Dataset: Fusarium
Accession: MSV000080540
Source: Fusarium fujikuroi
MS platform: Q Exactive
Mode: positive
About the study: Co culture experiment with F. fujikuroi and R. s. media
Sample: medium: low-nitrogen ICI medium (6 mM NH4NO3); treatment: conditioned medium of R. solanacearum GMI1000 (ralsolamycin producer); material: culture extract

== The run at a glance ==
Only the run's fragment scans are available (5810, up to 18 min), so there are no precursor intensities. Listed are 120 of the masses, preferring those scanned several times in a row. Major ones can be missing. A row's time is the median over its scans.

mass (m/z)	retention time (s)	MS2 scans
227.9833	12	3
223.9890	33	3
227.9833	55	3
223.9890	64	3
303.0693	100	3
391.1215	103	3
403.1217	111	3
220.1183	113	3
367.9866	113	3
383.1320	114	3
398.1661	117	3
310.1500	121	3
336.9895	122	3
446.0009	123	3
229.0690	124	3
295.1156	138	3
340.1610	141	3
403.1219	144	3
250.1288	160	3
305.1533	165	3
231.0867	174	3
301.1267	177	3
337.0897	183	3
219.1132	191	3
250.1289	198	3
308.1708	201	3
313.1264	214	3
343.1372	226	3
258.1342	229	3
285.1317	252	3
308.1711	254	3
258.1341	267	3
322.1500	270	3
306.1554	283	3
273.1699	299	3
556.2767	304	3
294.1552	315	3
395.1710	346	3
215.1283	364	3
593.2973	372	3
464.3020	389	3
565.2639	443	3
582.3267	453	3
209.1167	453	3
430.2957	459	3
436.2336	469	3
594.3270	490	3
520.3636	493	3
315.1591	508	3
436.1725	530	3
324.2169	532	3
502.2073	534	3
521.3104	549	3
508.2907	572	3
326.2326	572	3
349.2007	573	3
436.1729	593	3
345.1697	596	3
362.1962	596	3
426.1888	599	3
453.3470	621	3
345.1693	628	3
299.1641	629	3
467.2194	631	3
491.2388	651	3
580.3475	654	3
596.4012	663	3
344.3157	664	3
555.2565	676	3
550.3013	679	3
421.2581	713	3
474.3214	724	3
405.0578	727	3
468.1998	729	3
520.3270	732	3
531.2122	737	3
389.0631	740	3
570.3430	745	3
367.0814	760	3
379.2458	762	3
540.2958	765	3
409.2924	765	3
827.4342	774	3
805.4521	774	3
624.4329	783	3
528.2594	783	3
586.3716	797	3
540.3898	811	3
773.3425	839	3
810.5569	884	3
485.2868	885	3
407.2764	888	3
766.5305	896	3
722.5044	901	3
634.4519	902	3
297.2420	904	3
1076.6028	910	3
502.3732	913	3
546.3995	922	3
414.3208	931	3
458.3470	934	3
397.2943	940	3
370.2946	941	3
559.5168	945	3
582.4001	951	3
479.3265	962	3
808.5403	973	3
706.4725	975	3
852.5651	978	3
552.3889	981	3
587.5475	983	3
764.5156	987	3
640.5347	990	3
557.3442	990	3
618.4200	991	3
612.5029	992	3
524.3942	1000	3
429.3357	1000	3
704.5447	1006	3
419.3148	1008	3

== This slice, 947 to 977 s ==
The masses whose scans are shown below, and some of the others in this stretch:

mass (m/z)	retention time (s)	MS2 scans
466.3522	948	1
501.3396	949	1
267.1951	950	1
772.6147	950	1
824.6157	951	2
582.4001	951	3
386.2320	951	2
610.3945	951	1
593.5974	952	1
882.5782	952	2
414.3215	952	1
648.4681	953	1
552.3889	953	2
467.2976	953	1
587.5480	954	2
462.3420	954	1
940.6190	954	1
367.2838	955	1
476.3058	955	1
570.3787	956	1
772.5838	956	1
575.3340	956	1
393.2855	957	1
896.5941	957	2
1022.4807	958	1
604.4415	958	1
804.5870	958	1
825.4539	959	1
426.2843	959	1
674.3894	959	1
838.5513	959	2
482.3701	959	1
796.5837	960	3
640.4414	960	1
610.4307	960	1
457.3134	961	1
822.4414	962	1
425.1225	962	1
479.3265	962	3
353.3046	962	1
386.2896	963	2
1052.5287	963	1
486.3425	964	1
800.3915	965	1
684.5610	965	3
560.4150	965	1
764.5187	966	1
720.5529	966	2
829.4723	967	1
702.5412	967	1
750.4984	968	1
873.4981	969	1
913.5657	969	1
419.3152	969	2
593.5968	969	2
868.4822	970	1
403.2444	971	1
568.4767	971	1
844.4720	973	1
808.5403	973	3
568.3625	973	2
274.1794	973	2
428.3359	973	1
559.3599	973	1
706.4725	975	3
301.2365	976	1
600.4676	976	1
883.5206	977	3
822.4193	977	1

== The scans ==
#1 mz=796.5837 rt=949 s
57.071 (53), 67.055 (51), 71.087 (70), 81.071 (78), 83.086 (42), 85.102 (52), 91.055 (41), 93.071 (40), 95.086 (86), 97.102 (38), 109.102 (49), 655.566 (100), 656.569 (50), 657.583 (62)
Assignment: Lipid: PE 40:4 (C45H82NO8P, [M+H]+). Sum composition; the individual chains are not resolved.
Peak assignments: 657.583 = C43H77O4+ (C2H6NO4P lost); 655.566 = C43H75O4+ (C2H8NO4P lost); 109.102 = C8H13+; 97.102 = C7H13+; 95.086 = C7H11+; 93.071 = C7H9+; 91.055 = C7H7+; 85.102 = C6H13+; 83.086 = C6H11+; 81.071 = C6H9+; 71.087 = C5H11+; 67.055 = C5H7+; 57.071 = C4H9+

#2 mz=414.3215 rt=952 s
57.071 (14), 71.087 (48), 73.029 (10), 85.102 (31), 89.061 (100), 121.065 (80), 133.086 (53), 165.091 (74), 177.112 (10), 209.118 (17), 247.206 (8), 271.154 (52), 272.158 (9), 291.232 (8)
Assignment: The ion is C23H44NO5+. Confidence 1.00.
Peak assignments: 271.154 = C14H23O5+ (C9H21N lost); 209.118 = C12H17O3+; 165.091 = C10H13O2+; 85.102 = C6H13+; 73.029 = C3H5O2+; 71.087 = C5H11+; 57.071 = C4H9+

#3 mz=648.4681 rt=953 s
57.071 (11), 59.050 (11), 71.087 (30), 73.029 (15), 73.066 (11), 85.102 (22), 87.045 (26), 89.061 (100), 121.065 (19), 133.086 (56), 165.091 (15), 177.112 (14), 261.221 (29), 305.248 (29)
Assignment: The ion is C34H66NO10+. Confidence 0.97. Likely class: Phenol ethers.
Peak assignments: 305.248 = C20H33O2+; 261.221 = C18H29O+; 165.091 = C10H13O2+; 87.045 = C4H7O2+; 85.102 = C6H13+; 73.066 = C4H9O+; 73.029 = C3H5O2+; 71.087 = C5H11+; 59.050 = C3H7O+; 57.071 = C4H9+

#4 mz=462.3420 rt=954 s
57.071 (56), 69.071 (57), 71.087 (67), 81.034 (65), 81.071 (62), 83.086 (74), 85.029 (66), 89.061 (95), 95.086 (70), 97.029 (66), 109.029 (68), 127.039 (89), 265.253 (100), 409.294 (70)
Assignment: The ion is C24H48NO7+. Confidence 1.00.
Peak assignments: 409.294 = C24H41O5+ (2 H2O + NH3 lost); 265.253 = C18H33O+ (C6H15NO6 lost); 127.039 = C6H7O3+; 109.029 = C6H5O2+; 97.029 = C5H5O2+; 95.086 = C7H11+; 85.029 = C4H5O2+; 83.086 = C6H11+; 81.071 = C6H9+; 81.034 = C5H5O+; 71.087 = C5H11+; 69.071 = C5H9+; 57.071 = C4H9+

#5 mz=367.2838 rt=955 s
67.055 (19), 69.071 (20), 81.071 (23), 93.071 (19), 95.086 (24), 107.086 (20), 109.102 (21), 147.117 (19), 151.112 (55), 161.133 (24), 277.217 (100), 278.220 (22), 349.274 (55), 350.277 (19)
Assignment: The ion is C22H39O4+. Confidence 0.99.
Peak assignments: 349.274 = C22H37O3+ (H2O lost); 277.217 = C18H29O2+ (C4H10O2 lost); 161.133 = C12H17+; 151.112 = C10H15O+; 147.117 = C11H15+; 109.102 = C8H13+; 107.086 = C8H11+; 95.086 = C7H11+; 93.071 = C7H9+; 81.071 = C6H9+; 69.071 = C5H9+; 67.055 = C5H7+

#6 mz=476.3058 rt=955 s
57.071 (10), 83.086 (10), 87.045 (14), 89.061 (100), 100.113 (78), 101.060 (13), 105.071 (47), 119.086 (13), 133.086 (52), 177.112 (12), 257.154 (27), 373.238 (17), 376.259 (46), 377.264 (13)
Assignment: The ion is C20H46NO11+. Confidence 0.91. Likely class: Organooxygen compounds.
Peak assignments: 257.154 = C17H21O2+; 177.112 = C8H17O4+; 133.086 = C6H13O3+; 119.086 = C9H11+; 105.071 = C8H9+; 101.060 = C5H9O2+; 89.061 = C4H9O2+; 87.045 = C4H7O2+; 83.086 = C6H11+

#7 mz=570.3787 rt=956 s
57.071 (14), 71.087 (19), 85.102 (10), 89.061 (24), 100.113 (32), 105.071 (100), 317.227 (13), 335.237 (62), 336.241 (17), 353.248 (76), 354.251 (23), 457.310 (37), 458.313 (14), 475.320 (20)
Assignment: The ion is C34H52NO6+. Confidence 0.99. Likely class: Steroids and steroid derivatives.
Peak assignments: 475.320 = C32H43O3+; 457.310 = C32H41O2+; 353.248 = C24H33O2+; 335.237 = C24H31O+; 317.227 = C24H29+; 105.071 = C8H9+; 85.102 = C6H13+; 71.087 = C5H11+; 57.071 = C4H9+

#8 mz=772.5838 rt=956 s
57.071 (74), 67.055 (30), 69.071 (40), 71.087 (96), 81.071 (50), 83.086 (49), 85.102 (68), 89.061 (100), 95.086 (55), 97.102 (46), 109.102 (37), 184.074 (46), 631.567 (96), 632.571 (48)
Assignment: The ion is C43H83NO8P+. Confidence 0.92. Likely class: Glycerophospholipids.
Peak assignments: 631.567 = C41H75O4+ (C2H8NO4P lost); 184.074 = C5H15NO4P+; 109.102 = C8H13+; 97.102 = C7H13+; 95.086 = C7H11+; 85.102 = C6H13+; 83.086 = C6H11+; 81.071 = C6H9+; 71.087 = C5H11+; 69.071 = C5H9+; 67.055 = C5H7+; 57.071 = C4H9+

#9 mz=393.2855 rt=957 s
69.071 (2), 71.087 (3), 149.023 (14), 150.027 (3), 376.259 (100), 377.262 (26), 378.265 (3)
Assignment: Tentative composition C21H37N4O3+. Confidence 0.64.
Chance of each structure for C21H33N3O3 [M+NH4]+: 0.25 CC(C)(C)C(=O)Nc1cc(NC(=O)C(C)(C)C)cc(NC(=O)C(C)(C)C)c1; 0.75 other
Peak assignments: 376.259 = C21H34N3O3+ (NH3 lost); 149.023 = C8H5O3+

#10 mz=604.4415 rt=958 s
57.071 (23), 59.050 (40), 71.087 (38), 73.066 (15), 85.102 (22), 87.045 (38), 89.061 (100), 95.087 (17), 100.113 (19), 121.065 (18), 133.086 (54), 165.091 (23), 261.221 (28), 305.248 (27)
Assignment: Ion C32H62NO9+, likely [M+NH4]+ of C32H58O9; structure open. Confidence 0.96.
Chance of each structure for C32H58O9 [M+NH4]+: 0.17 CCCCCCCCCCc1ccc(OCCOCCOCCOCCOCCOCCOCCOCCO)cc1 (in silico); 0.83 other
Peak assignments: 305.248 = C20H33O2+; 261.221 = C18H29O+; 165.091 = C10H13O2+; 95.087 = C7H11+; 87.045 = C4H7O2+; 85.102 = C6H13+; 73.066 = C4H9O+; 71.087 = C5H11+; 59.050 = C3H7O+; 57.071 = C4H9+

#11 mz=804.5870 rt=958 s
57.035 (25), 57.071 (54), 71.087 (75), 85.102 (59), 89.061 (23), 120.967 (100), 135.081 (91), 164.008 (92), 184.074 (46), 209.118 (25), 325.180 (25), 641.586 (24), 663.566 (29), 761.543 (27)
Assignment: Tentative composition C45H84NNaO7P+. Confidence 0.84. Likely class: Glycerophospholipids.
Peak assignments: 209.118 = C12H17O3+; 164.008 = C2H8NNaO4P+; 85.102 = C6H13+; 71.087 = C5H11+; 57.071 = C4H9+; 57.035 = C3H5O+

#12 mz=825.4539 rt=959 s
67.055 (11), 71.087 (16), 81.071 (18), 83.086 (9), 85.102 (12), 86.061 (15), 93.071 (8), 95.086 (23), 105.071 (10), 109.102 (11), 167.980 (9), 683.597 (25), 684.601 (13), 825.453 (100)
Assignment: Low-mass fragments fit 109.102 C8H13+, 105.071 C8H9+, 95.086 C7H11+, 93.071 C7H9+, 86.061 C4H8NO+, 85.102 C6H13+, 83.086 C6H11+, 81.071 C6H9+, 71.087 C5H11+, 67.055 C5H7+. No formula scored well. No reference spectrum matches.

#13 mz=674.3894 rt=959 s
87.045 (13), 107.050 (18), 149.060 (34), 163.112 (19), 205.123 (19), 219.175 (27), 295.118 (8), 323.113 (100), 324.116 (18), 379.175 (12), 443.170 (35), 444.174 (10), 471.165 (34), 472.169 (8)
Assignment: Ion C37H56NO10+, likely [M+NH4]+ of C37H52O10; structure open. Confidence 0.94. Likely class: Benzene and substituted derivatives.
Peak assignments: 443.170 = C24H27O8+; 379.175 = C20H27O7+; 323.113 = C16H19O7+; 295.118 = C15H19O6+; 219.175 = C15H23O+; 205.123 = C13H17O2+; 163.112 = C11H15O+; 149.060 = C9H9O2+; 107.050 = C7H7O+; 87.045 = C4H7O2+

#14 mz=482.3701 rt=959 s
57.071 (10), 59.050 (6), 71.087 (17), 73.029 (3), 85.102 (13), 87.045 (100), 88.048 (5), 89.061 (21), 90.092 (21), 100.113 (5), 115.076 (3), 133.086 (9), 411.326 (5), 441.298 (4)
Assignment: The ion is C24H52NO8+. Confidence 1.00.
Peak assignments: 133.086 = C6H13O3+; 89.061 = C4H9O2+; 87.045 = C4H7O2+; 85.102 = C6H13+; 71.087 = C5H11+; 59.050 = C3H7O+; 57.071 = C4H9+

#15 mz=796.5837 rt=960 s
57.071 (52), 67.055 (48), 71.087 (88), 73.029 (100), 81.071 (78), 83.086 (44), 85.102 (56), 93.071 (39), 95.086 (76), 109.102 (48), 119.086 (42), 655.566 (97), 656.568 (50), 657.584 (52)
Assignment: Lipid: PE 40:4 (C45H82NO8P, [M+H]+). Sum composition; the individual chains are not resolved.
Peak assignments: 657.584 = C43H77O4+ (C2H6NO4P lost); 655.566 = C43H75O4+ (C2H8NO4P lost); 119.086 = C9H11+; 109.102 = C8H13+; 95.086 = C7H11+; 93.071 = C7H9+; 85.102 = C6H13+; 83.086 = C6H11+; 81.071 = C6H9+; 73.029 = C3H5O2+; 71.087 = C5H11+; 67.055 = C5H7+; 57.071 = C4H9+

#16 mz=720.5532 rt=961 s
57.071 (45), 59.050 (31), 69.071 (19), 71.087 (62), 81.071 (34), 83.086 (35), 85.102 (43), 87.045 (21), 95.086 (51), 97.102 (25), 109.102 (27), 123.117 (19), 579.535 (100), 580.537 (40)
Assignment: The ion is C39H79NO8P+. Confidence 1.00.
Peak assignments: 579.535 = C37H71O4+ (C2H8NO4P lost); 123.117 = C9H15+; 109.102 = C8H13+; 97.102 = C7H13+; 95.086 = C7H11+; 87.045 = C4H7O2+; 85.102 = C6H13+; 83.086 = C6H11+; 81.071 = C6H9+; 71.087 = C5H11+; 69.071 = C5H9+; 59.050 = C3H7O+; 57.071 = C4H9+

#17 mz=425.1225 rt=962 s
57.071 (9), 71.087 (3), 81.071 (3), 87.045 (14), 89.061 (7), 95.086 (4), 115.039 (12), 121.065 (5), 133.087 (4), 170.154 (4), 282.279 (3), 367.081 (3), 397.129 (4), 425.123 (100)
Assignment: Ion C23H21O8+, likely [M+H]+ of C23H20O8; structure open. Confidence 0.83.
Peak assignments: 425.123 = precursor; 397.129 = C22H21O7+ (CO lost); 367.081 = C20H15O7+ (C3H6O lost); 115.039 = C5H7O3+; 95.086 = C7H11+; 89.061 = C4H9O2+; 87.045 = C4H7O2+; 81.071 = C6H9+; 71.087 = C5H11+; 57.071 = C4H9+

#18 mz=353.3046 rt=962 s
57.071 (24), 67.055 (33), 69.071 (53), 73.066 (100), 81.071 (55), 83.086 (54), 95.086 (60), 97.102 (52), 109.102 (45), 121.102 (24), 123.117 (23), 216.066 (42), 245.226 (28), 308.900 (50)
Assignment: The ion is C22H41O3+. Confidence 1.00.
Peak assignments: 123.117 = C9H15+; 121.102 = C9H13+; 109.102 = C8H13+; 97.102 = C7H13+; 95.086 = C7H11+; 83.086 = C6H11+; 81.071 = C6H9+; 73.066 = C4H9O+; 69.071 = C5H9+; 67.055 = C5H7+; 57.071 = C4H9+

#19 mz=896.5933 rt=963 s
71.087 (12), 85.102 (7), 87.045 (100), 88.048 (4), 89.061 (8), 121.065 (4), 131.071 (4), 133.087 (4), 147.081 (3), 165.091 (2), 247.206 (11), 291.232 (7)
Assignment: Ion C45H86NO16+, likely [M+NH4]+ of C45H82O16; structure open. Confidence 0.91.
Chance of each structure for C45H82O16 [M+NH4]+: 0.22 CCCCCCCCCc1ccc(OCCOCCOCCOCCOCCOCCOCCOCCOCCOCCOCCOCCOCCOCCOC(C)=O)cc1 (in silico); 0.78 other
Peak assignments: 291.232 = C19H31O2+; 247.206 = C17H27O+; 131.071 = C6H11O3+; 89.061 = C4H9O2+; 87.045 = C4H7O2+; 85.102 = C6H13+; 71.087 = C5H11+

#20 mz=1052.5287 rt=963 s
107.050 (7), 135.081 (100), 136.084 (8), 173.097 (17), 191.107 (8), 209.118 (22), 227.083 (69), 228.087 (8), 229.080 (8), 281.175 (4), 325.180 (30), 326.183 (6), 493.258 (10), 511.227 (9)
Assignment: Low-mass fragments fit 107.050 C7H7O+. No formula scored well. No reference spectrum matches.

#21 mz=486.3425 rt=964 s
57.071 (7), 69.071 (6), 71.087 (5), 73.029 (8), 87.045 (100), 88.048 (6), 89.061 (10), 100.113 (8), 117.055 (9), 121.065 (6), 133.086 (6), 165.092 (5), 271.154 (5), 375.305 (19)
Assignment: Ion C26H48NO7+, likely [M+NH4]+ of C26H44O7; structure open. Confidence 0.85.
Chance of each structure for C26H44O7 [M+NH4]+: 0.12 CCCCCCCCc1ccc(OCCOCCOCCOCCOCCOC(C)=O)cc1; 0.88 other
Peak assignments: 271.154 = C14H23O5+; 165.092 = C10H13O2+; 117.055 = C5H9O3+; 87.045 = C4H7O2+; 73.029 = C3H5O2+; 71.087 = C5H11+; 69.071 = C5H9+; 57.071 = C4H9+

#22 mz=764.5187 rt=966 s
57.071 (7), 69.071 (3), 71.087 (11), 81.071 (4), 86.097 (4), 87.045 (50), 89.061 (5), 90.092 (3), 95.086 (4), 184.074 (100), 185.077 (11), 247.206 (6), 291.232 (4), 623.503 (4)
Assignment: Precursor ion composition C43H75NO8P+; no structure assigned.
Peak assignments: 291.232 = C19H31O2+; 247.206 = C17H27O+; 184.074 = C5H15NO4P+; 87.045 = C4H7O2+; 86.097 = C5H12N+; 71.087 = C5H11+; 57.071 = C4H9+

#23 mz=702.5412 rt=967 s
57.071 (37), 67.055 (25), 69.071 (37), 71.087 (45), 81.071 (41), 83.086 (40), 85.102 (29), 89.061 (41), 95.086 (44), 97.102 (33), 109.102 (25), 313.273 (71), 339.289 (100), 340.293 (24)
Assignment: The ion is C39H77NO7P+. Confidence 1.00. Likely class: Glycerophospholipids.
Peak assignments: 339.289 = C21H39O3+; 313.273 = C19H37O3+; 109.102 = C8H13+; 97.102 = C7H13+; 95.086 = C7H11+; 85.102 = C6H13+; 83.086 = C6H11+; 81.071 = C6H9+; 71.087 = C5H11+; 69.071 = C5H9+; 67.055 = C5H7+; 57.071 = C4H9+

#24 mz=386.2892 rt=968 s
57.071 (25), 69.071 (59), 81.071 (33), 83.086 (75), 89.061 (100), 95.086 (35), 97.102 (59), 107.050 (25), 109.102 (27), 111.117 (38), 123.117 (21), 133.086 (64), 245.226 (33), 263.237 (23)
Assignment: Tentative composition C21H40NO5+. Confidence 0.77.
Peak assignments: 263.237 = C18H31O+ (C3H9NO4 lost); 245.226 = C18H29+; 123.117 = C9H15+; 111.117 = C8H15+; 109.102 = C8H13+; 107.050 = C7H7O+; 97.102 = C7H13+; 95.086 = C7H11+; 83.086 = C6H11+; 81.071 = C6H9+; 69.071 = C5H9+; 57.071 = C4H9+

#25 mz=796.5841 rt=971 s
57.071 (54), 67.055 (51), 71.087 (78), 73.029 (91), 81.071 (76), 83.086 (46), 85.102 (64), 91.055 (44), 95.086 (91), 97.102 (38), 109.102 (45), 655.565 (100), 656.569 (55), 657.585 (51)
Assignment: Lipid: PE 40:4 (C45H82NO8P, [M+H]+).
Peak assignments: 657.585 = C43H77O4+ (C2H6NO4P lost); 655.565 = C43H75O4+ (C2H8NO4P lost); 109.102 = C8H13+; 97.102 = C7H13+; 95.086 = C7H11+; 91.055 = C7H7+; 85.102 = C6H13+; 83.086 = C6H11+; 81.071 = C6H9+; 73.029 = C3H5O2+; 71.087 = C5H11+; 67.055 = C5H7+; 57.071 = C4H9+

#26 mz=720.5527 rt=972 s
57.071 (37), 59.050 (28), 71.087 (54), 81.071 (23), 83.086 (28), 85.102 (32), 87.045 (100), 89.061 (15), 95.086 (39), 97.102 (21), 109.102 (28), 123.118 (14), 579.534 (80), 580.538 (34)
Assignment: The ion is C39H79NO8P+. Confidence 1.00. Likely class: Glycerophospholipids.
Peak assignments: 579.534 = C37H71O4+ (C2H8NO4P lost); 123.118 = C9H15+; 109.102 = C8H13+; 97.102 = C7H13+; 95.086 = C7H11+; 87.045 = C4H7O2+; 85.102 = C6H13+; 83.086 = C6H11+; 81.071 = C6H9+; 71.087 = C5H11+; 59.050 = C3H7O+; 57.071 = C4H9+

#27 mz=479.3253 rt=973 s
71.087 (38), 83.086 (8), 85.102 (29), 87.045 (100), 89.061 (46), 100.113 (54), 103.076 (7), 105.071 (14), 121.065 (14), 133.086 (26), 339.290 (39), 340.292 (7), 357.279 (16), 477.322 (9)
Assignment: Low-mass fragments fit 133.086 C6H13O3+, 105.071 C8H9+, 103.076 C5H11O2+, 100.113 C6H14N+, 89.061 C4H9O2+, 87.045 C4H7O2+, 85.102 C6H13+, 83.086 C6H11+, 71.087 C5H11+. No formula scored well. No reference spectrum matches.

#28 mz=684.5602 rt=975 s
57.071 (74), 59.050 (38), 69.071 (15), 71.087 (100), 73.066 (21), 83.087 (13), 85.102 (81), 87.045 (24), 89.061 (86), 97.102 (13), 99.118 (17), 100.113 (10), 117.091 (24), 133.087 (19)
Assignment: Ion C36H78NO10+, likely [M+NH4]+ of C36H74O10; structure open. Confidence 0.99. Likely class: Organooxygen compounds.
Chance of each structure for C36H74O10 [M+NH4]+: 0.23 CCCCCCCCCCCCOCC(C)OCC(C)OCC(C)OCC(C)OCC(C)OCC(C)OCCOCCOCCO; 0.06 CCCCCCCCCCCCCCCCCCOCCOCCOCCOCCOCCOCCOCCOCCOCCO; 0.04 CCCCCCCCCCCCCCOCC(C)OCC(C)OCC(C)OCC(C)OCCOCCOCCOCCOCCO; 0.67 other
Peak assignments: 117.091 = C6H13O2+; 99.118 = C7H15+; 97.102 = C7H13+; 87.045 = C4H7O2+; 85.102 = C6H13+; 83.087 = C6H11+; 73.066 = C4H9O+; 71.087 = C5H11+; 69.071 = C5H9+; 59.050 = C3H7O+; 57.071 = C4H9+

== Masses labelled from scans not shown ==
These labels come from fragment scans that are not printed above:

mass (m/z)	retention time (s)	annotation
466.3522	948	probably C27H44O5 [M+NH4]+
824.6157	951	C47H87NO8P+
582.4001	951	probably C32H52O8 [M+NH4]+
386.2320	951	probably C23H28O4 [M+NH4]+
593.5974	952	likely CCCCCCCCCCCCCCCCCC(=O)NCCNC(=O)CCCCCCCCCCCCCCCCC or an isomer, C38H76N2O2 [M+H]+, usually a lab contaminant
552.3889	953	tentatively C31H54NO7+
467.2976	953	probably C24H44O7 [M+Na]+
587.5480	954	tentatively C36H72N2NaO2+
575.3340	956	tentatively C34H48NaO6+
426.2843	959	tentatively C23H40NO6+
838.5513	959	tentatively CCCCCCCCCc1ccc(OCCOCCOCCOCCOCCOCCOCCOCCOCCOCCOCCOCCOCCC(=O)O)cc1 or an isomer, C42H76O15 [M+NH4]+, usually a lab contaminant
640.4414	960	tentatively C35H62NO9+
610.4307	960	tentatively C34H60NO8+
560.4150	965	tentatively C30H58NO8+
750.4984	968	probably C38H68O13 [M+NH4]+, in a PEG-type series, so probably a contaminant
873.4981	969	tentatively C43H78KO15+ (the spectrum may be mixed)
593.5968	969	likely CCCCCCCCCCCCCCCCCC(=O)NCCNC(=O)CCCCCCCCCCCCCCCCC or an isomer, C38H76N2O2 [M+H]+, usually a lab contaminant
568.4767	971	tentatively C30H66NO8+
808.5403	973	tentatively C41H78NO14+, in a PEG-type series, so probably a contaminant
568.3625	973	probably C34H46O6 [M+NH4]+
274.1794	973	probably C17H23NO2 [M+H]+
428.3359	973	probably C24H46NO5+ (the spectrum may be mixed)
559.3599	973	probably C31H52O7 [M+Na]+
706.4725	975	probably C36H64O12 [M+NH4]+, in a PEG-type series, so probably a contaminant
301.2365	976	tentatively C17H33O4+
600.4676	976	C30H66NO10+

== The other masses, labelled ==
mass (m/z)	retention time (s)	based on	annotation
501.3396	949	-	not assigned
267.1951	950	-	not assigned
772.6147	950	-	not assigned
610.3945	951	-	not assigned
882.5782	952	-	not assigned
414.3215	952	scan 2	C23H44NO5+
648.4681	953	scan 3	C34H66NO10+
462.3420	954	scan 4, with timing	probably [M+NH4]+ of the molecule that gives 467.2976 (C24H44O7)
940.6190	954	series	probably a PEG-type polymer or detergent, one of a series 44.026 Da apart in neutral mass
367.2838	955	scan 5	C22H39O4+
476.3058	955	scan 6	C20H46NO11+
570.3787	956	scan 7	C34H52NO6+
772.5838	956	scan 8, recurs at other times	C43H83NO8P+ (perhaps background, or a peak's tail)
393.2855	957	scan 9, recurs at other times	tentatively C21H37N4O3+ (perhaps background, or a peak's tail)
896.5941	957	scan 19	probably C45H82O16 [M+NH4]+, in a PEG-type series, so probably a contaminant
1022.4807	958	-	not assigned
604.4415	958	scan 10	probably C32H58O9 [M+NH4]+
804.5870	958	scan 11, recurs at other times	tentatively C45H84NNaO7P+ (perhaps background, or a peak's tail)
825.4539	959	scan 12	not assigned
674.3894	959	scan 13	probably C37H52O10 [M+NH4]+
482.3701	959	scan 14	C24H52NO8+
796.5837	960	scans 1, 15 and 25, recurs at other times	PE 40:4, C45H82NO8P [M+H]+ (perhaps background, or a peak's tail)
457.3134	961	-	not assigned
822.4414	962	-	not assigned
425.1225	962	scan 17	probably C23H20O8 [M+H]+
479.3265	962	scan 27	not assigned
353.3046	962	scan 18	C22H41O3+
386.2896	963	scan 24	tentatively C21H40NO5+
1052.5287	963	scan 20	not assigned
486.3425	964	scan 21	probably C26H44O7 [M+NH4]+
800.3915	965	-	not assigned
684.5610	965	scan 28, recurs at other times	probably C36H74O10 [M+NH4]+ (perhaps background, or a peak's tail)
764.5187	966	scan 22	C43H75NO8P+
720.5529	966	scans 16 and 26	C39H79NO8P+
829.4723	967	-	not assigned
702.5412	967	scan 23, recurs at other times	C39H77NO7P+ (perhaps background, or a peak's tail)
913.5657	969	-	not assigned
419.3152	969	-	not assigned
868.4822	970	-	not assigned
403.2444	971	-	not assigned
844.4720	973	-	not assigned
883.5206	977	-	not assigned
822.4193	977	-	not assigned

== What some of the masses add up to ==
- At 953 s, 2 masses probably come from one molecule, C24H44O7: 467.2976 [M+Na]+ and 462.3420 [M+NH4]+.